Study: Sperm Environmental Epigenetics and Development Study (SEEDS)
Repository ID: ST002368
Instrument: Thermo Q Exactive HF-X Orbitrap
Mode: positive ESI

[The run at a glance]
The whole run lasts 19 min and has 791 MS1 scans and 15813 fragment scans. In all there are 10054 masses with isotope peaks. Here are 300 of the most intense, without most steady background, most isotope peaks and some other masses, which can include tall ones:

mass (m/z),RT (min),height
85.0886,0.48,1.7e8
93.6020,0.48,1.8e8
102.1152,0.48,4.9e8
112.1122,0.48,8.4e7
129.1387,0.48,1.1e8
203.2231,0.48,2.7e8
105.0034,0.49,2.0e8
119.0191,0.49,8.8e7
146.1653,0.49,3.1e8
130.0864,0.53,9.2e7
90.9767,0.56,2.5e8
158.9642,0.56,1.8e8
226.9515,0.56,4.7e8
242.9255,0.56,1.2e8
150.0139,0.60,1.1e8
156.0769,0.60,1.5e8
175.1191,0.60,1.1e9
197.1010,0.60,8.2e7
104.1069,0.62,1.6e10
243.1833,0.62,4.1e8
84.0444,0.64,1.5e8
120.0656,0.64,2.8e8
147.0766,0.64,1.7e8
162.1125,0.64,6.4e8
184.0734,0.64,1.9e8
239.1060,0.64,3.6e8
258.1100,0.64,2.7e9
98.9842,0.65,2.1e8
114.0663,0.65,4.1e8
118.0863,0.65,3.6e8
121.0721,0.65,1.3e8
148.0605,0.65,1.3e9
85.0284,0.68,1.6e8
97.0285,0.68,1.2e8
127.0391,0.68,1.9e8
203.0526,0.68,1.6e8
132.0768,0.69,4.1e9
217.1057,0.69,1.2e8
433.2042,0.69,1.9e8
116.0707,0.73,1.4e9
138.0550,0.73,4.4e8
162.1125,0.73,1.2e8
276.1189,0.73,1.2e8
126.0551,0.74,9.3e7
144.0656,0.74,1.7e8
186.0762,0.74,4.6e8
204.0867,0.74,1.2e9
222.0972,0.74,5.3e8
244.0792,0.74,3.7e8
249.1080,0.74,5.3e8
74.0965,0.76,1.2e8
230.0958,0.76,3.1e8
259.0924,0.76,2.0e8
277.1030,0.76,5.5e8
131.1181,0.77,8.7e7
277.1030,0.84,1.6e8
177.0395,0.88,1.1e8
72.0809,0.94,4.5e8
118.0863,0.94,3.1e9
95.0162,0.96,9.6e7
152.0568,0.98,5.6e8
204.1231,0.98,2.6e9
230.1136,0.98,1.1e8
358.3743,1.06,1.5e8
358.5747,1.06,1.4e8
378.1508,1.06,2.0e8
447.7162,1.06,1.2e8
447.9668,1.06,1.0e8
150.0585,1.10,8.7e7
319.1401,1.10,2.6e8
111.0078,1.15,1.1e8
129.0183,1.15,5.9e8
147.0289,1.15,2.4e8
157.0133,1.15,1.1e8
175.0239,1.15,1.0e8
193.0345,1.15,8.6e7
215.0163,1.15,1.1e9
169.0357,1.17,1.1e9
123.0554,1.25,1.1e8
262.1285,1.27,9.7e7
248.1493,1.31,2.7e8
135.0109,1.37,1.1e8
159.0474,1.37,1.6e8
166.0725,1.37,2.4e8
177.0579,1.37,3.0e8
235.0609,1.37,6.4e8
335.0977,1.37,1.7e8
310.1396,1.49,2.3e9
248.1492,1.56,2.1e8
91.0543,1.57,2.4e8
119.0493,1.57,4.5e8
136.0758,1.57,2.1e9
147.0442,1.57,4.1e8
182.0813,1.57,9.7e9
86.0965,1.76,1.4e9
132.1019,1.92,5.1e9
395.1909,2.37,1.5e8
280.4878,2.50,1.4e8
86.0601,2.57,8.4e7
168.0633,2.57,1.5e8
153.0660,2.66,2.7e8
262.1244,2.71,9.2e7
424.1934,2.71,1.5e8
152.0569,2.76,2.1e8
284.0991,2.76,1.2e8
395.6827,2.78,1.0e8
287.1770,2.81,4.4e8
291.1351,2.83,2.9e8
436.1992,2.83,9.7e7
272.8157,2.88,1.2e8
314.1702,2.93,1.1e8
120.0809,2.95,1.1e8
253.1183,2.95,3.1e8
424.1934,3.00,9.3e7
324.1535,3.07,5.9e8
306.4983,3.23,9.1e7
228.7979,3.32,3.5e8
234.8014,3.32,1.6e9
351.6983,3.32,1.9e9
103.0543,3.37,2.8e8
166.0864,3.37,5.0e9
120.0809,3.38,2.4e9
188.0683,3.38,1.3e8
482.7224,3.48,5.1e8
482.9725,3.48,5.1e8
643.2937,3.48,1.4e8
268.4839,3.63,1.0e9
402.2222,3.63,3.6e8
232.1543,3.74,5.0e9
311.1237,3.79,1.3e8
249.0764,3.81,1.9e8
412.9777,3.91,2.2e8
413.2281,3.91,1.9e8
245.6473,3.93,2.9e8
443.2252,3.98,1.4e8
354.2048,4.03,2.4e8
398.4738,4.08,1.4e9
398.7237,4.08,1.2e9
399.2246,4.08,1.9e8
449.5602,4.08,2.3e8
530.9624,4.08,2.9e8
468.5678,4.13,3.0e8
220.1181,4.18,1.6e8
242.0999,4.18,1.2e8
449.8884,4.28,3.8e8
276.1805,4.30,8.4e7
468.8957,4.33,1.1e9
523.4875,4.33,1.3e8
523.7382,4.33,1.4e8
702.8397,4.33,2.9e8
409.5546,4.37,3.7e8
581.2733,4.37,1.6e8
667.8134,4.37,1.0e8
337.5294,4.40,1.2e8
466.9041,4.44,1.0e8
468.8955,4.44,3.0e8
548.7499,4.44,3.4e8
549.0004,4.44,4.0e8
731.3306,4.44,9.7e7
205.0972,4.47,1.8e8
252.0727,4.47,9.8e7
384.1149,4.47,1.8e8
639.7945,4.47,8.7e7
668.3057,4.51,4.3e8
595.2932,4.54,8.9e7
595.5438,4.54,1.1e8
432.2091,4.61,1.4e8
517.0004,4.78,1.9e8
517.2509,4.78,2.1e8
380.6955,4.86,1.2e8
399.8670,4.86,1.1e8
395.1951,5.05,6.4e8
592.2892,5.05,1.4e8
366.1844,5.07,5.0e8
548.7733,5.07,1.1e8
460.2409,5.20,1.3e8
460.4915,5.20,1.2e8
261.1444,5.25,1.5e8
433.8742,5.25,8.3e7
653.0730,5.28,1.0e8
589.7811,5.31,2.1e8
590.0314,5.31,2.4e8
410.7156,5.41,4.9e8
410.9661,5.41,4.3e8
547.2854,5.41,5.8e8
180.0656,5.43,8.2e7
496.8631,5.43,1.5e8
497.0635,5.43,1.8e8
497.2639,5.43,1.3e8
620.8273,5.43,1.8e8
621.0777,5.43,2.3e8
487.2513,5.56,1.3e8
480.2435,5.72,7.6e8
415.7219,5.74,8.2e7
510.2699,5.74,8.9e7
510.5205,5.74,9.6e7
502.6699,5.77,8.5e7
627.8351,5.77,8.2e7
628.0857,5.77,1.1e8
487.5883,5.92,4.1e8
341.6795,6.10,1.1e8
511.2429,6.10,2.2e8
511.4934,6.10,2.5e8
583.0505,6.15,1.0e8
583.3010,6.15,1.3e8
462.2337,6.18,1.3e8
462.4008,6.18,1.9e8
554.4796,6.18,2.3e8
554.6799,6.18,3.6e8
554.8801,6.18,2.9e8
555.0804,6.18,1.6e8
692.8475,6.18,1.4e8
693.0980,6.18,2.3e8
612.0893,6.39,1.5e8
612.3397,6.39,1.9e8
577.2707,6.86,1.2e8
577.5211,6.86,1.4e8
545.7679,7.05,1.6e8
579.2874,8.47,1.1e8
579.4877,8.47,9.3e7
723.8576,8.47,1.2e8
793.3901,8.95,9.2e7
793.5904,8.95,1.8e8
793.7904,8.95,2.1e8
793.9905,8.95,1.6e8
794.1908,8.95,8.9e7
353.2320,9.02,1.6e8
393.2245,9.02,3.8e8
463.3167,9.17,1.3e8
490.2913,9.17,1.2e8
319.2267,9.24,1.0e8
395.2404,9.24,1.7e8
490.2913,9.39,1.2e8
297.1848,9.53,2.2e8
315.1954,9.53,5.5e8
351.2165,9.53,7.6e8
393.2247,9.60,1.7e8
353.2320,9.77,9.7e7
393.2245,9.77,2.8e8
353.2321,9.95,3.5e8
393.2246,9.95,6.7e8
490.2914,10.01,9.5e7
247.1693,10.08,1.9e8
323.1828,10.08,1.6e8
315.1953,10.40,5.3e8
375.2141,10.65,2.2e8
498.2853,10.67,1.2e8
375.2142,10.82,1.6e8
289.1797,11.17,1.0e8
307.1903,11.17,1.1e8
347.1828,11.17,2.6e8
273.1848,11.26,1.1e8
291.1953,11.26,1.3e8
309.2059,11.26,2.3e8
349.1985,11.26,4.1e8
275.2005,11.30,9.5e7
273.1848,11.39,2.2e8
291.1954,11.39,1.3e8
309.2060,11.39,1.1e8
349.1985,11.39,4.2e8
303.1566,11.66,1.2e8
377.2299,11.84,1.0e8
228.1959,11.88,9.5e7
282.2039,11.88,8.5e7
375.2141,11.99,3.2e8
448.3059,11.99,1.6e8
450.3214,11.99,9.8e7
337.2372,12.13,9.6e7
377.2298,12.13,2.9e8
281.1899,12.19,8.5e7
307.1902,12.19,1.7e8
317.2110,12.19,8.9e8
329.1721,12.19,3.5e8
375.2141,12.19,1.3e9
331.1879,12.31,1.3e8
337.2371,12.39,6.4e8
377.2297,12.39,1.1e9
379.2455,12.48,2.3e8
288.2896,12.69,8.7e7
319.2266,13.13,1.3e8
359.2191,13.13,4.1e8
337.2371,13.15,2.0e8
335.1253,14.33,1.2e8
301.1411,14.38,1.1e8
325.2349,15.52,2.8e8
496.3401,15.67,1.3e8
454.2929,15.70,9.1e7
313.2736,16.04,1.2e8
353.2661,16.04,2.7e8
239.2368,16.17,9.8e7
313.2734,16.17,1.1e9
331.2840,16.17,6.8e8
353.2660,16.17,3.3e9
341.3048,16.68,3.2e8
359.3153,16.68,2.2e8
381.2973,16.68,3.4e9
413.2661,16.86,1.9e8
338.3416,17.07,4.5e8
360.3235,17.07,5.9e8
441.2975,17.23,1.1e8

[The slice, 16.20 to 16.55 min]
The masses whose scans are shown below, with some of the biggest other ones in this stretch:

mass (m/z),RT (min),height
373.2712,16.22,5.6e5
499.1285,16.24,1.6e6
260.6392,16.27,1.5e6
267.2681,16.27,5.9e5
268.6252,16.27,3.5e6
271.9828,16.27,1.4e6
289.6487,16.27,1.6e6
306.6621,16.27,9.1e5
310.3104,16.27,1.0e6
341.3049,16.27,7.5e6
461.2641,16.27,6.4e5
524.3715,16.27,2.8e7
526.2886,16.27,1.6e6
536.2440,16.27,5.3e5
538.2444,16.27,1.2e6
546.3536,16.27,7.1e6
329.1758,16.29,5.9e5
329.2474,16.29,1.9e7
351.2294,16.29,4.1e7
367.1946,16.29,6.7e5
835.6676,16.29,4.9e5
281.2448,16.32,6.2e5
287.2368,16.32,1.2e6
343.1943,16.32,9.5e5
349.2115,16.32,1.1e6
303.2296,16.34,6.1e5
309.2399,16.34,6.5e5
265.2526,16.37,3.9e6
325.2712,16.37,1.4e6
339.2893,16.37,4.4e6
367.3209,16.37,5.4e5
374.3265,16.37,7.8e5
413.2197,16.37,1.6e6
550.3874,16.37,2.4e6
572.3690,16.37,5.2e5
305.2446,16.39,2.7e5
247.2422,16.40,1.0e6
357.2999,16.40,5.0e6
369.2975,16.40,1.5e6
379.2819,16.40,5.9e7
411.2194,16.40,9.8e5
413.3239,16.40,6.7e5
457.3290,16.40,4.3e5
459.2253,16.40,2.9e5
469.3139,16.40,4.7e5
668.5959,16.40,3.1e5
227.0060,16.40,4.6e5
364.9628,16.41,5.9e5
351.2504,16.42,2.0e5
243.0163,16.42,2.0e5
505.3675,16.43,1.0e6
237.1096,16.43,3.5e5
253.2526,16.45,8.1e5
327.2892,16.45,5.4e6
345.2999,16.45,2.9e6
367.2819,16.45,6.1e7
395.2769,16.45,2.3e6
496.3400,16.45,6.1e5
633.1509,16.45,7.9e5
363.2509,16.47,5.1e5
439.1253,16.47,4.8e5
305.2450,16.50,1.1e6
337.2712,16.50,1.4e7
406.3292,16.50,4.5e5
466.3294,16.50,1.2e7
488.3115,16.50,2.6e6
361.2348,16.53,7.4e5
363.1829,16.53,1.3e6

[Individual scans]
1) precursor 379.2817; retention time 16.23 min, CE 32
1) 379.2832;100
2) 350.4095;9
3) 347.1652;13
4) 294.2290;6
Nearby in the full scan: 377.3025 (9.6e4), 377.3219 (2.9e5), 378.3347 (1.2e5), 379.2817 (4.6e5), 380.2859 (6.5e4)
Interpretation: Composition C21H40NaO4+; not identified further. Another ion of the same compound would help confirm this.

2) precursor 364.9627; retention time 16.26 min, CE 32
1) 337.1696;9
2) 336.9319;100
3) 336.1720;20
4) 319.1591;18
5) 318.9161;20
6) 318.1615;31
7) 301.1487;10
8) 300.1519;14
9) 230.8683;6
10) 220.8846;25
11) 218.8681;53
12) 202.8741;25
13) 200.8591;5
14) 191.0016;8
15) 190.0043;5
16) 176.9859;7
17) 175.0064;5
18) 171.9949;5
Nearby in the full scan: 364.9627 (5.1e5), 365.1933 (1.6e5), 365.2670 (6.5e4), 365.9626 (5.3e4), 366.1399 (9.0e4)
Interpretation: Likely inorganic or metal-containing ion. Estimated probability 0.80.

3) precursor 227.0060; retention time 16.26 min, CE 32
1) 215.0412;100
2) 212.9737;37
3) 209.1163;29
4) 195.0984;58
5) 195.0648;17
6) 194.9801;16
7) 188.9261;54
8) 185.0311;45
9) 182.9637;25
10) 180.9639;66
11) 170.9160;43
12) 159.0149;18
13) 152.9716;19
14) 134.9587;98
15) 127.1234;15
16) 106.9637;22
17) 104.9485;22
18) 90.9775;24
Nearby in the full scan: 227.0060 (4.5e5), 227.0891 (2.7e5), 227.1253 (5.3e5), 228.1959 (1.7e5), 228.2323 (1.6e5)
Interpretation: Likely nickel adduct ion: NiC6H12NO3Na+. Estimated probability 0.52. The spectrum may be mixed.

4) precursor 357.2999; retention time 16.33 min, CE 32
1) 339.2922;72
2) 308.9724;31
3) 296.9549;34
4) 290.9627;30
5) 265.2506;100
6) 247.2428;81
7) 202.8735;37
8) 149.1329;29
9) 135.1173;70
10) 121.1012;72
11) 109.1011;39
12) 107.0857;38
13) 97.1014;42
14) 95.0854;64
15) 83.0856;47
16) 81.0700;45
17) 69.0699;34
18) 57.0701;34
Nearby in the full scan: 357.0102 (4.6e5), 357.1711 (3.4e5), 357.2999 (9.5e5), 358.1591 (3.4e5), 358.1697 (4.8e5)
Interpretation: Comes out with scan 1, and the two masses fit one molecule, C21H40O4, as [M+Na]+ there and [M+H]+ here. Without that clue: By mass alone: 149.1329 C11H17+, 135.1173 C10H15+, 121.1012 C9H13+, 109.1011 C8H13+, 107.0857 C8H11+, 97.1014 C7H13+, 95.0854 C7H11+, 83.0856 C6H11+, 81.0700 C6H9+, 69.0699 C5H9+, 57.0701 C4H9+. The spectrum may be mixed.

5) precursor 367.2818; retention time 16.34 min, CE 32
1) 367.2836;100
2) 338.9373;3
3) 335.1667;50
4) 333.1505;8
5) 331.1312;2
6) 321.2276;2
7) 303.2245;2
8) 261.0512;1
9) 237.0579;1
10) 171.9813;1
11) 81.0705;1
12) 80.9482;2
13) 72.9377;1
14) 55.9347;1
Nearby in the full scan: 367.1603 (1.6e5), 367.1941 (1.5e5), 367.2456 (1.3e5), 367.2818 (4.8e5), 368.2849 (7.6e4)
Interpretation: Ion formula probably C20H40NaO4+. Another ion of the same compound would help confirm this.

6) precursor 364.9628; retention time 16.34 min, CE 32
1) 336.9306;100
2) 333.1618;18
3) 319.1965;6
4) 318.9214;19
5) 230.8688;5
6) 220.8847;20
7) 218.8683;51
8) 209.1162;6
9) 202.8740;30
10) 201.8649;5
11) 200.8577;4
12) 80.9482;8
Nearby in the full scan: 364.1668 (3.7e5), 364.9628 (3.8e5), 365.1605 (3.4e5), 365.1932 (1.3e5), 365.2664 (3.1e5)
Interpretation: Likely inorganic or metal-containing ion. Estimated probability 0.80. The spectrum may be mixed.

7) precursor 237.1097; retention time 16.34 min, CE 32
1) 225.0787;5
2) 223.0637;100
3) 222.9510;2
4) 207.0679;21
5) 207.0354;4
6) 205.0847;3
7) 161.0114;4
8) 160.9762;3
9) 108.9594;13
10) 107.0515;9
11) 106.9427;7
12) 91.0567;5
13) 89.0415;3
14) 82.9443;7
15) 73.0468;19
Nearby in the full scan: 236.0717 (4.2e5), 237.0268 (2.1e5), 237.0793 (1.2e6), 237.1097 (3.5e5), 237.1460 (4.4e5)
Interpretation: Likely siloxane background ion. Estimated probability 0.95. The spectrum may be mixed.

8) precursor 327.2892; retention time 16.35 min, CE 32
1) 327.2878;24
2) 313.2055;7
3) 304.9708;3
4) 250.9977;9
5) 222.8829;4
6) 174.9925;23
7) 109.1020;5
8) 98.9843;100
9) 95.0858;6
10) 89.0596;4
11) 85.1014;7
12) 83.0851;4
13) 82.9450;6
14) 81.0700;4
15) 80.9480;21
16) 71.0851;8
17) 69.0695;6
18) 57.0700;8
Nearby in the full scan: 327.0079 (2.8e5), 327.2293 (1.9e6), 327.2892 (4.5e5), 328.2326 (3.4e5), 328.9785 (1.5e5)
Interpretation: Composition C20H39O3+; not identified further. A better scan would help confirm this. Some main peaks are unassigned, so the spectrum may be mixed. The spectrum may be mixed.

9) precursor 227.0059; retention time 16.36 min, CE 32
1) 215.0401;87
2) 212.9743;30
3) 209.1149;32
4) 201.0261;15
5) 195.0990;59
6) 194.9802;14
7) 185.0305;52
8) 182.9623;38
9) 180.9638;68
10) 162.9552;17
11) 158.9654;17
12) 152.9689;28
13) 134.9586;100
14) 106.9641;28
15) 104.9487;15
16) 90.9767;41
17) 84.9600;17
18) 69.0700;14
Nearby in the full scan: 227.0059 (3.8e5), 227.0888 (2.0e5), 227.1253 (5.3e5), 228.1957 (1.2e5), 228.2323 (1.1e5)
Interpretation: Likely nickel adduct ion: NiC6H12NO3Na+. Estimated probability 0.52. The spectrum may be mixed.

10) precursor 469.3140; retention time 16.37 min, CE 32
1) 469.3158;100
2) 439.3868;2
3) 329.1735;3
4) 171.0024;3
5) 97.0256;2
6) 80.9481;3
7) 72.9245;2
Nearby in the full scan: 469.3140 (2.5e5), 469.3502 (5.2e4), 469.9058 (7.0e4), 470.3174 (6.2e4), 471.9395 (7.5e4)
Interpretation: Composition C24H46NaO7+; not identified further. Another ion of the same compound would help confirm this.

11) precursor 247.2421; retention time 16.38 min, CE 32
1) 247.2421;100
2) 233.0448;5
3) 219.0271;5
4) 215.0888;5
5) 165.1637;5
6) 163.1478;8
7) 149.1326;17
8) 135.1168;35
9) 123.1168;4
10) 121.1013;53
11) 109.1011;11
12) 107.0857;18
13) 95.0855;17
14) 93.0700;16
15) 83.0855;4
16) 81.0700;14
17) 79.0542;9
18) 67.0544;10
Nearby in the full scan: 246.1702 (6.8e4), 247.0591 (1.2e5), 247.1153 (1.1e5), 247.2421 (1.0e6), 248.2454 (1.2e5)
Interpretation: Composition C18H31+; not identified further. May be an in-source fragment. Estimated probability 1.00.
Fragment ions:
  247.2421 precursor
  165.1637 C12H21+ (C6H10 lost)
  163.1478 C12H19+ (C6H12 lost)
  149.1326 C11H17+ (C7H14 lost)
  135.1168 C10H15+
  123.1168 C9H15+
  121.1013 C9H13+
  109.1011 C8H13+
  107.0857 C8H11+
  95.0855 C7H11+
  93.0700 C7H9+
  83.0855 C6H11+
  81.0700 C6H9+
  79.0542 C6H7+
  67.0544 C5H7+

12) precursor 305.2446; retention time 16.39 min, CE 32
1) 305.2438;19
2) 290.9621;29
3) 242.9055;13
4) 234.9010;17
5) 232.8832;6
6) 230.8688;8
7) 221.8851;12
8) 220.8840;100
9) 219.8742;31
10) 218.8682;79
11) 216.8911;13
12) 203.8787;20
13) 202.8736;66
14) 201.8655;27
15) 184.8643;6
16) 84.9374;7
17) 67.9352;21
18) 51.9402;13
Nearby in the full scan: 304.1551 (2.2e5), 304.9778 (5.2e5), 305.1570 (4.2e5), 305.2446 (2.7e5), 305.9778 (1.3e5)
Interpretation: Composition C18H34NaO2+; not identified further. Another ion of the same compound would help confirm this. Some main peaks are unassigned, so the spectrum may be mixed. The spectrum may be mixed.

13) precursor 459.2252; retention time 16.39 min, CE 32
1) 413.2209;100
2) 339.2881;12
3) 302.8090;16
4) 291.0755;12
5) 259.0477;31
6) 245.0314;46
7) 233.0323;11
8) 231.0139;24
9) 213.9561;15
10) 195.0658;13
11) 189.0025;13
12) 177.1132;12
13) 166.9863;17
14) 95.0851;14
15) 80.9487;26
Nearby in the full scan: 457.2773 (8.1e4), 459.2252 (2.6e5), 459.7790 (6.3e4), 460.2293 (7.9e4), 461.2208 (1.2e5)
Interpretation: Neutral losses: CH2O2 to 413.2209. By mass alone: 95.0851 C7H11+.

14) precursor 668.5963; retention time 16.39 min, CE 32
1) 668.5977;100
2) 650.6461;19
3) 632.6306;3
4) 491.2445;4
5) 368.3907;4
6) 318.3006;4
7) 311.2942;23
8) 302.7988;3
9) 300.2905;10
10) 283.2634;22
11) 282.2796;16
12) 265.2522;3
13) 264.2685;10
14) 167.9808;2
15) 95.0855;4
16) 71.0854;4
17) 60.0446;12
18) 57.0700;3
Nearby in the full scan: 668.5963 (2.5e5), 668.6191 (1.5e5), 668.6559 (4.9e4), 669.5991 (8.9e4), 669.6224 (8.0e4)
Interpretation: By mass alone: 95.0855 C7H11+, 71.0854 C5H11+, 60.0446 C2H6NO+, 57.0700 C4H9+.

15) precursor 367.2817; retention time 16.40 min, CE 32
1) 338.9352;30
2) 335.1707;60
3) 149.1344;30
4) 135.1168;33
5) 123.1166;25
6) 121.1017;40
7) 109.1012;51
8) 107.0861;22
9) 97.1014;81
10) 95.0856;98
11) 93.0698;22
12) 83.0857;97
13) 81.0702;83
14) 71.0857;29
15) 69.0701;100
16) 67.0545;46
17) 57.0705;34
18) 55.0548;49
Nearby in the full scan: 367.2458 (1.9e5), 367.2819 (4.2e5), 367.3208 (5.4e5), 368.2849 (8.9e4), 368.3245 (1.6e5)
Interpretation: Composition C20H40NaO4+; not identified further. Another ion of the same compound would help confirm this. Estimated probability 0.92.
Fragment ions:
  135.1168 C10H15+
  123.1166 C9H15+
  121.1017 C9H13+
  109.1012 C8H13+
  107.0861 C8H11+
  97.1014 C7H13+
  95.0856 C7H11+
  93.0698 C7H9+
  83.0857 C6H11+
  81.0702 C6H9+
  71.0857 C5H11+
  69.0701 C5H9+
  67.0545 C5H7+
  57.0705 C4H9+
  55.0548 C4H7+

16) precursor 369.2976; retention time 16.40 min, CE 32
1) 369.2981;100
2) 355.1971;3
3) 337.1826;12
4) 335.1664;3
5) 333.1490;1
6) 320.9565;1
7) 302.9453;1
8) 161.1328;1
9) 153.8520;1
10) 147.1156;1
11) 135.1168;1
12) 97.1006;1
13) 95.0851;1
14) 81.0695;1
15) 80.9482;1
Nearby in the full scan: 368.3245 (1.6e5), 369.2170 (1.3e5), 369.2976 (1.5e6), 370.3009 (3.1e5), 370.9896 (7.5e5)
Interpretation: By mass alone: 161.1328 C12H17+, 135.1168 C10H15+, 95.0851 C7H11+, 81.0695 C6H9+.

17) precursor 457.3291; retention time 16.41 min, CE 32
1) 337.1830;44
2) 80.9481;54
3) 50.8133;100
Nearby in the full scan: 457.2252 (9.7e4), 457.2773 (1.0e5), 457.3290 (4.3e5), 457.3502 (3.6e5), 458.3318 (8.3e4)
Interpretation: Composition C27H46NaO4+; not identified further. Another ion of the same compound would help confirm this. The spectrum may be mixed.

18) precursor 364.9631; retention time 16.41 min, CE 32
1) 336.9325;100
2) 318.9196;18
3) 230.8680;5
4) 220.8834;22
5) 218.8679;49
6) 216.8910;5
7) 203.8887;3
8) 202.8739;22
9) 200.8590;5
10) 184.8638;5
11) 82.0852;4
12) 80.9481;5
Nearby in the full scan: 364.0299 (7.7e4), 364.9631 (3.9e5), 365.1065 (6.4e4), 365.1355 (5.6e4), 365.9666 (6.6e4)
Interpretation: Likely inorganic or metal-containing ion. Estimated probability 0.80.

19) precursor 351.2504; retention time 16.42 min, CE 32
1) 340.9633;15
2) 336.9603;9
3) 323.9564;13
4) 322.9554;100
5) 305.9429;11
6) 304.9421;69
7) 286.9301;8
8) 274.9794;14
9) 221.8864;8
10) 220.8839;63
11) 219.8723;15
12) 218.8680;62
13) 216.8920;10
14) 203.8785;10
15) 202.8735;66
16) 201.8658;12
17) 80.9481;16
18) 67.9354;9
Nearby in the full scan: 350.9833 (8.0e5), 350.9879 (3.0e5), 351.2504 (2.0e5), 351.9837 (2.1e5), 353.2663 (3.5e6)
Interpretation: Ion formula probably C19H36NaO4+. Another ion of the same compound would help confirm this. Some main peaks are unassigned, so the spectrum may be mixed. The spectrum may be mixed.

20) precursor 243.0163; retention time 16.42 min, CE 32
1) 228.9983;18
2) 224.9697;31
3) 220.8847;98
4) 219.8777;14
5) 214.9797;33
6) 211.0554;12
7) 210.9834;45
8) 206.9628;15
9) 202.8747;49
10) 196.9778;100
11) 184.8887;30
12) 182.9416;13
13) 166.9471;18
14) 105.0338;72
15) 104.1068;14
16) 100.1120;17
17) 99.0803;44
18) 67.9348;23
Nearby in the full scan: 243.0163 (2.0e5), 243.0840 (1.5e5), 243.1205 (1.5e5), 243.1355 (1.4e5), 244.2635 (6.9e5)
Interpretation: Likely inorganic or metal-containing ion. Estimated probability 0.80. The spectrum may be mixed.

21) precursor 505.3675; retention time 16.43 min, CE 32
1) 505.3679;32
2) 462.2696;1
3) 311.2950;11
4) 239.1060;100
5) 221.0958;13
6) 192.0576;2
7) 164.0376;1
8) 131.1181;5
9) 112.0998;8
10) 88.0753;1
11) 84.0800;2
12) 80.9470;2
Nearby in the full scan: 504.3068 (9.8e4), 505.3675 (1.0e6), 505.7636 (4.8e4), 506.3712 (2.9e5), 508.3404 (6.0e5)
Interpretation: Ion C26H53N2O5S+, likely [M+H]+ of C26H52N2O5S; structure open. Estimated probability 0.96.
Fragment ions:
  505.3679 precursor
  311.2950 C20H39O2+
  131.1181 C6H15N2O+
Chance of each structure for C26H52N2O5S [M+H]+:
  21% CCCCCCCCCCCCCCCCCC(=O)OCCN1CCN(CCS(=O)(=O)O)CC1 (in silico)
  79% something else

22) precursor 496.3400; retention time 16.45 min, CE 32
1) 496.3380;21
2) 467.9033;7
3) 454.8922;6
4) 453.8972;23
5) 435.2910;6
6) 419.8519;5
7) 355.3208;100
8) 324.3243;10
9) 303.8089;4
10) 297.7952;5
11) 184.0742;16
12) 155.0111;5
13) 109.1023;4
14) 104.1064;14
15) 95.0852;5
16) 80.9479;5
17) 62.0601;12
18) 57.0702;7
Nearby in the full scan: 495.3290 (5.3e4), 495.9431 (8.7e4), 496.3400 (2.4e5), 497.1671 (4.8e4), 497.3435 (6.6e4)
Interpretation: Composition C24H51NO7P+; not identified further. Estimated probability 1.00. Class: Glycerophospholipids.
Fragment ions:
  496.3380 precursor
  355.3208 C22H43O3+
  184.0742 C5H15NO4P+
  155.0111 C3H8O5P+
  104.1064 C5H14NO+
  95.0852 C7H11+
  62.0601 C2H8NO+
  57.0702 C4H9+

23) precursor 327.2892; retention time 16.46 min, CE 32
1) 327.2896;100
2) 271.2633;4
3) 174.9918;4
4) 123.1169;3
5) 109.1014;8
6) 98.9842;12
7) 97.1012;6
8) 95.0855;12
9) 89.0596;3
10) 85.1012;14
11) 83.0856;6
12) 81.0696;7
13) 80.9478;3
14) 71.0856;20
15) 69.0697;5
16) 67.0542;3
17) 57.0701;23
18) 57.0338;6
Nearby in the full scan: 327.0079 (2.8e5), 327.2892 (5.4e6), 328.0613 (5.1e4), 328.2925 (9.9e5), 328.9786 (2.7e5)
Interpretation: Composition C20H39O3+; not identified further. Estimated probability 1.00. Class: Glycerolipids.
Fragment ions:
  327.2896 precursor
  271.2633 C17H35O2+ (C3H4O lost)
  123.1169 C9H15+
  109.1014 C8H13+
  97.1012 C7H13+
  95.0855 C7H11+
  85.1012 C6H13+
  83.0856 C6H11+
  81.0696 C6H9+
  71.0856 C5H11+
  69.0697 C5H9+
  67.0542 C5H7+
  57.0701 C4H9+
  57.0338 C3H5O+

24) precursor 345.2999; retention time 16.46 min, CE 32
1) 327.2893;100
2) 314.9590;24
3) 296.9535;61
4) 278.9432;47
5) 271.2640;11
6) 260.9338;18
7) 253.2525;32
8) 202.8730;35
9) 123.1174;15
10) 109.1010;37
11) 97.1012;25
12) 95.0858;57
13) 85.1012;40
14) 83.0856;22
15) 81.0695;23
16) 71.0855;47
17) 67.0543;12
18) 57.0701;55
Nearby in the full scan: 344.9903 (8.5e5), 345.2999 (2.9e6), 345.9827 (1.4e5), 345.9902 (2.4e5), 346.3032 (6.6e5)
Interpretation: Probably MG 17:0, C20H40O4, as [M+H]+. Estimated probability 0.84.
Fragment ions:
  327.2893 C20H39O3+ (H2O lost)
  271.2640 C17H35O2+ (C3H6O2 lost)
  253.2525 C17H33O+ (C3H8O3 lost)
  123.1174 C9H15+
  109.1010 C8H13+
  97.1012 C7H13+
  95.0858 C7H11+
  85.1012 C6H13+
  83.0856 C6H11+
  81.0695 C6H9+
  71.0855 C5H11+
  67.0543 C5H7+
  57.0701 C4H9+

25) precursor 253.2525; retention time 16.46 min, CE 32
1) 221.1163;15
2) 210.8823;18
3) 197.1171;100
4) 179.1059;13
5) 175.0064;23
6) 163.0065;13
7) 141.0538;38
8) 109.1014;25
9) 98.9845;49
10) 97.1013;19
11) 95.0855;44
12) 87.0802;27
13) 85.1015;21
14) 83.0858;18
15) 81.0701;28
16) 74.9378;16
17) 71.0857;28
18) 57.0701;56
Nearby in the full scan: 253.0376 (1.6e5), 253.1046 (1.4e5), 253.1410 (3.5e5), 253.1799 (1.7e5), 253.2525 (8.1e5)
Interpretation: Appears at about the same time as scan 24, whose fragments include this mass, so it may be a piece formed before the scan. From this scan alone: Composition C17H33O+; not identified further. Estimated probability 0.99. The spectrum may be mixed.
Fragment ions:
  109.1014 C8H13+
  97.1013 C7H13+
  95.0855 C7H11+
  87.0802 C5H11O+
  85.1015 C6H13+
  83.0858 C6H11+
  81.0701 C6H9+
  71.0857 C5H11+
  57.0701 C4H9+

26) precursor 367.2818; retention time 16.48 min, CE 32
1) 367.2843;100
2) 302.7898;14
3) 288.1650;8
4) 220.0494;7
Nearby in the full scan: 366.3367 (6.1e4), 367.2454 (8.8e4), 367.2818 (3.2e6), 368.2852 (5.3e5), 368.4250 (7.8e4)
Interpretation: Elutes with scan 24, and together they fit one molecule, C20H40O4, as [M+H]+ there and [M+Na]+ here. That would make the ion C20H40NaO4+.

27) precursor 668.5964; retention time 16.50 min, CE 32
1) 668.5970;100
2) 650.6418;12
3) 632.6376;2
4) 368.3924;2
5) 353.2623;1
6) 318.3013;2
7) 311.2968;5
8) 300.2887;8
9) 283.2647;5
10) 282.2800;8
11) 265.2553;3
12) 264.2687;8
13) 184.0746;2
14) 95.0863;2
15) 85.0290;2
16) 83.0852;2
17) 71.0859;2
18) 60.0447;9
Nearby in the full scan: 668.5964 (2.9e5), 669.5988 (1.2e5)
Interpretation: By mass alone: 85.0290 C4H5O2+, 83.0852 C6H11+, 71.0859 C5H11+, 60.0447 C2H6NO+.

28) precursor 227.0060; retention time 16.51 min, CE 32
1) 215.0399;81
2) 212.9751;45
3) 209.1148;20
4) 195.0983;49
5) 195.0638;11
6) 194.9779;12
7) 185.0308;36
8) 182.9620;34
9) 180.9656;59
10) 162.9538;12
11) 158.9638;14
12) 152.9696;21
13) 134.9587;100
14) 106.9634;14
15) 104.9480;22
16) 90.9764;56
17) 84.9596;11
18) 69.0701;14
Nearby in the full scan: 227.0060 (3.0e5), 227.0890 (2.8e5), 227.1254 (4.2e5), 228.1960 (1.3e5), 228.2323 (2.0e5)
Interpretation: Likely nickel adduct ion: NiC6H12NO3Na+. Estimated probability 0.52. The spectrum may be mixed.

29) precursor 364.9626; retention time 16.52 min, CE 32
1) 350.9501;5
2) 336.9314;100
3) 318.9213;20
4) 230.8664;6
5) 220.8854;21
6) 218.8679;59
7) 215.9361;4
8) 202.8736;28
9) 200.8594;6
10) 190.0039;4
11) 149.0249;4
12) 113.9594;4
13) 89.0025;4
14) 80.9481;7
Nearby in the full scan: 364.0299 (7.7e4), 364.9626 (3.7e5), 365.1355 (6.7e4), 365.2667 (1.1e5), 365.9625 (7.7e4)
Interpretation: Likely inorganic or metal-containing ion. Estimated probability 0.80.

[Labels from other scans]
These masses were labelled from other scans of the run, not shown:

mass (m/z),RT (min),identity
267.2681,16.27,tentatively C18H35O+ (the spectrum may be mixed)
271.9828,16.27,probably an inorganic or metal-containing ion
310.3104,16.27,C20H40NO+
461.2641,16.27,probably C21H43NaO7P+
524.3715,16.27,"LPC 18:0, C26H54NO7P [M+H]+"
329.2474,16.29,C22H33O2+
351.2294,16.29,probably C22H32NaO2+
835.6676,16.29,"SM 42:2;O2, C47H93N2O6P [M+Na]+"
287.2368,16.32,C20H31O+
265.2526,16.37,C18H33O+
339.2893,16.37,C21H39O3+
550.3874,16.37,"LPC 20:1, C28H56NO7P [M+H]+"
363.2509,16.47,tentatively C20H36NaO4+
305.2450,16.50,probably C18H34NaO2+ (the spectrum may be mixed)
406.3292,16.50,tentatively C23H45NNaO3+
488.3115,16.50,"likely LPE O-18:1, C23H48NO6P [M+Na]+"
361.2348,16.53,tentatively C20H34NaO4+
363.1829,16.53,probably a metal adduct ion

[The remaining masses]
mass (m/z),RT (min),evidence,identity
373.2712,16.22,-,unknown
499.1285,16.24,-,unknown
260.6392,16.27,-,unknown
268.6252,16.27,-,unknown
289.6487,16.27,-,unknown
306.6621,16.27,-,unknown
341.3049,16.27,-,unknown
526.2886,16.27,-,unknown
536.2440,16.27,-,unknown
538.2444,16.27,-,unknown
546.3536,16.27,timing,probably [M+Na]+ of the molecule that gives 524.3715 (LPC 18:0)
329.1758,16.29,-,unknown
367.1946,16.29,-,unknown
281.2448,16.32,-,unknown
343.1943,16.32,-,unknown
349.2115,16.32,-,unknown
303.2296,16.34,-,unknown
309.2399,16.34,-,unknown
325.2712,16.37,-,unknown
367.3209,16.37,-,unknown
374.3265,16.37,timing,probably [M+NH4]+ of the molecule that gives 379.2819 (C21H40O4)
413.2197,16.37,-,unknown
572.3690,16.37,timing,probably [M+Na]+ of the molecule that gives 550.3874 (LPC 20:1)
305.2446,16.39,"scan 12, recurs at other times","probably C18H34NaO2+ (the spectrum may be mixed) (perhaps background, or a peak's tail)"
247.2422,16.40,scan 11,C18H31+
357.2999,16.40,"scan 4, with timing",probably [M+H]+ of the molecule that gives 379.2819 (C21H40O4)
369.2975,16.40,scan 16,unknown
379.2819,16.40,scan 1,"probably C21H40NaO4+, which with 357.2999 and 374.3265 fits [M+Na]+ of C21H40O4"
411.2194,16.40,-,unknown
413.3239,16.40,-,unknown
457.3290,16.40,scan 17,probably C27H46NaO4+ (the spectrum may be mixed)
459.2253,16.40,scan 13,unknown
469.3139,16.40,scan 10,probably C24H46NaO7+
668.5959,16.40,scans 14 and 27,unknown
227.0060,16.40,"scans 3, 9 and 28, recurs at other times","probably a nickel adduct ion (perhaps background, or a peak's tail)"
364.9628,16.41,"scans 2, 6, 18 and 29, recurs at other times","probably an inorganic or metal-containing ion (perhaps background, or a peak's tail)"
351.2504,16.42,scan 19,tentatively C19H36NaO4+ (the spectrum may be mixed)
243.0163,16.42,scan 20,probably an inorganic or metal-containing ion
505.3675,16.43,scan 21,probably C26H52N2O5S [M+H]+
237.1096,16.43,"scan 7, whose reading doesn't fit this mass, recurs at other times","unknown (perhaps background, or a peak's tail)"
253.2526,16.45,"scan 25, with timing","C17H33O+, probably an in-source fragment of the molecule that gives 345.2999 (likely MG 17:0)"
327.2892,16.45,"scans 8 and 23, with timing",probably [M+H-H2O]+ of the molecule that gives 345.2999 (likely MG 17:0)
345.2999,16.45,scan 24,"likely MG 17:0, C20H40O4 [M+H]+"
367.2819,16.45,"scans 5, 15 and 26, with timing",probably [M+Na]+ of the molecule that gives 345.2999 (likely MG 17:0)
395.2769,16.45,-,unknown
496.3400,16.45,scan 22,C24H51NO7P+
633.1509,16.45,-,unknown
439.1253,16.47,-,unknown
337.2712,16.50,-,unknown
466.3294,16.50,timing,probably [M+H]+ of the molecule that gives 488.3115 (likely LPE O-18:1)

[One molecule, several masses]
- At 16.27 min, 2 masses probably come from one molecule, LPC 18:0 (C26H54NO7P): 524.3715 [M+H]+ and 546.3536 [M+Na]+.
- At 16.37 min, 2 masses probably come from one molecule, LPC 20:1 (C28H56NO7P): 550.3874 [M+H]+ and 572.3690 [M+Na]+.
- At 16.40 min, 3 masses probably come from one molecule, C21H40O4: 379.2819 [M+Na]+, 357.2999 [M+H]+ and 374.3265 [M+NH4]+.
- At 16.45 min, 4 masses probably come from one molecule, likely MG 17:0 (C20H40O4): 345.2999 [M+H]+, 367.2819 [M+Na]+, 327.2892 [M+H-H2O]+ and 253.2526 fragment.
- At 16.50 min, 2 masses probably come from one molecule, likely LPE O-18:1 (C23H48NO6P): 488.3115 [M+Na]+ and 466.3294 [M+H]+.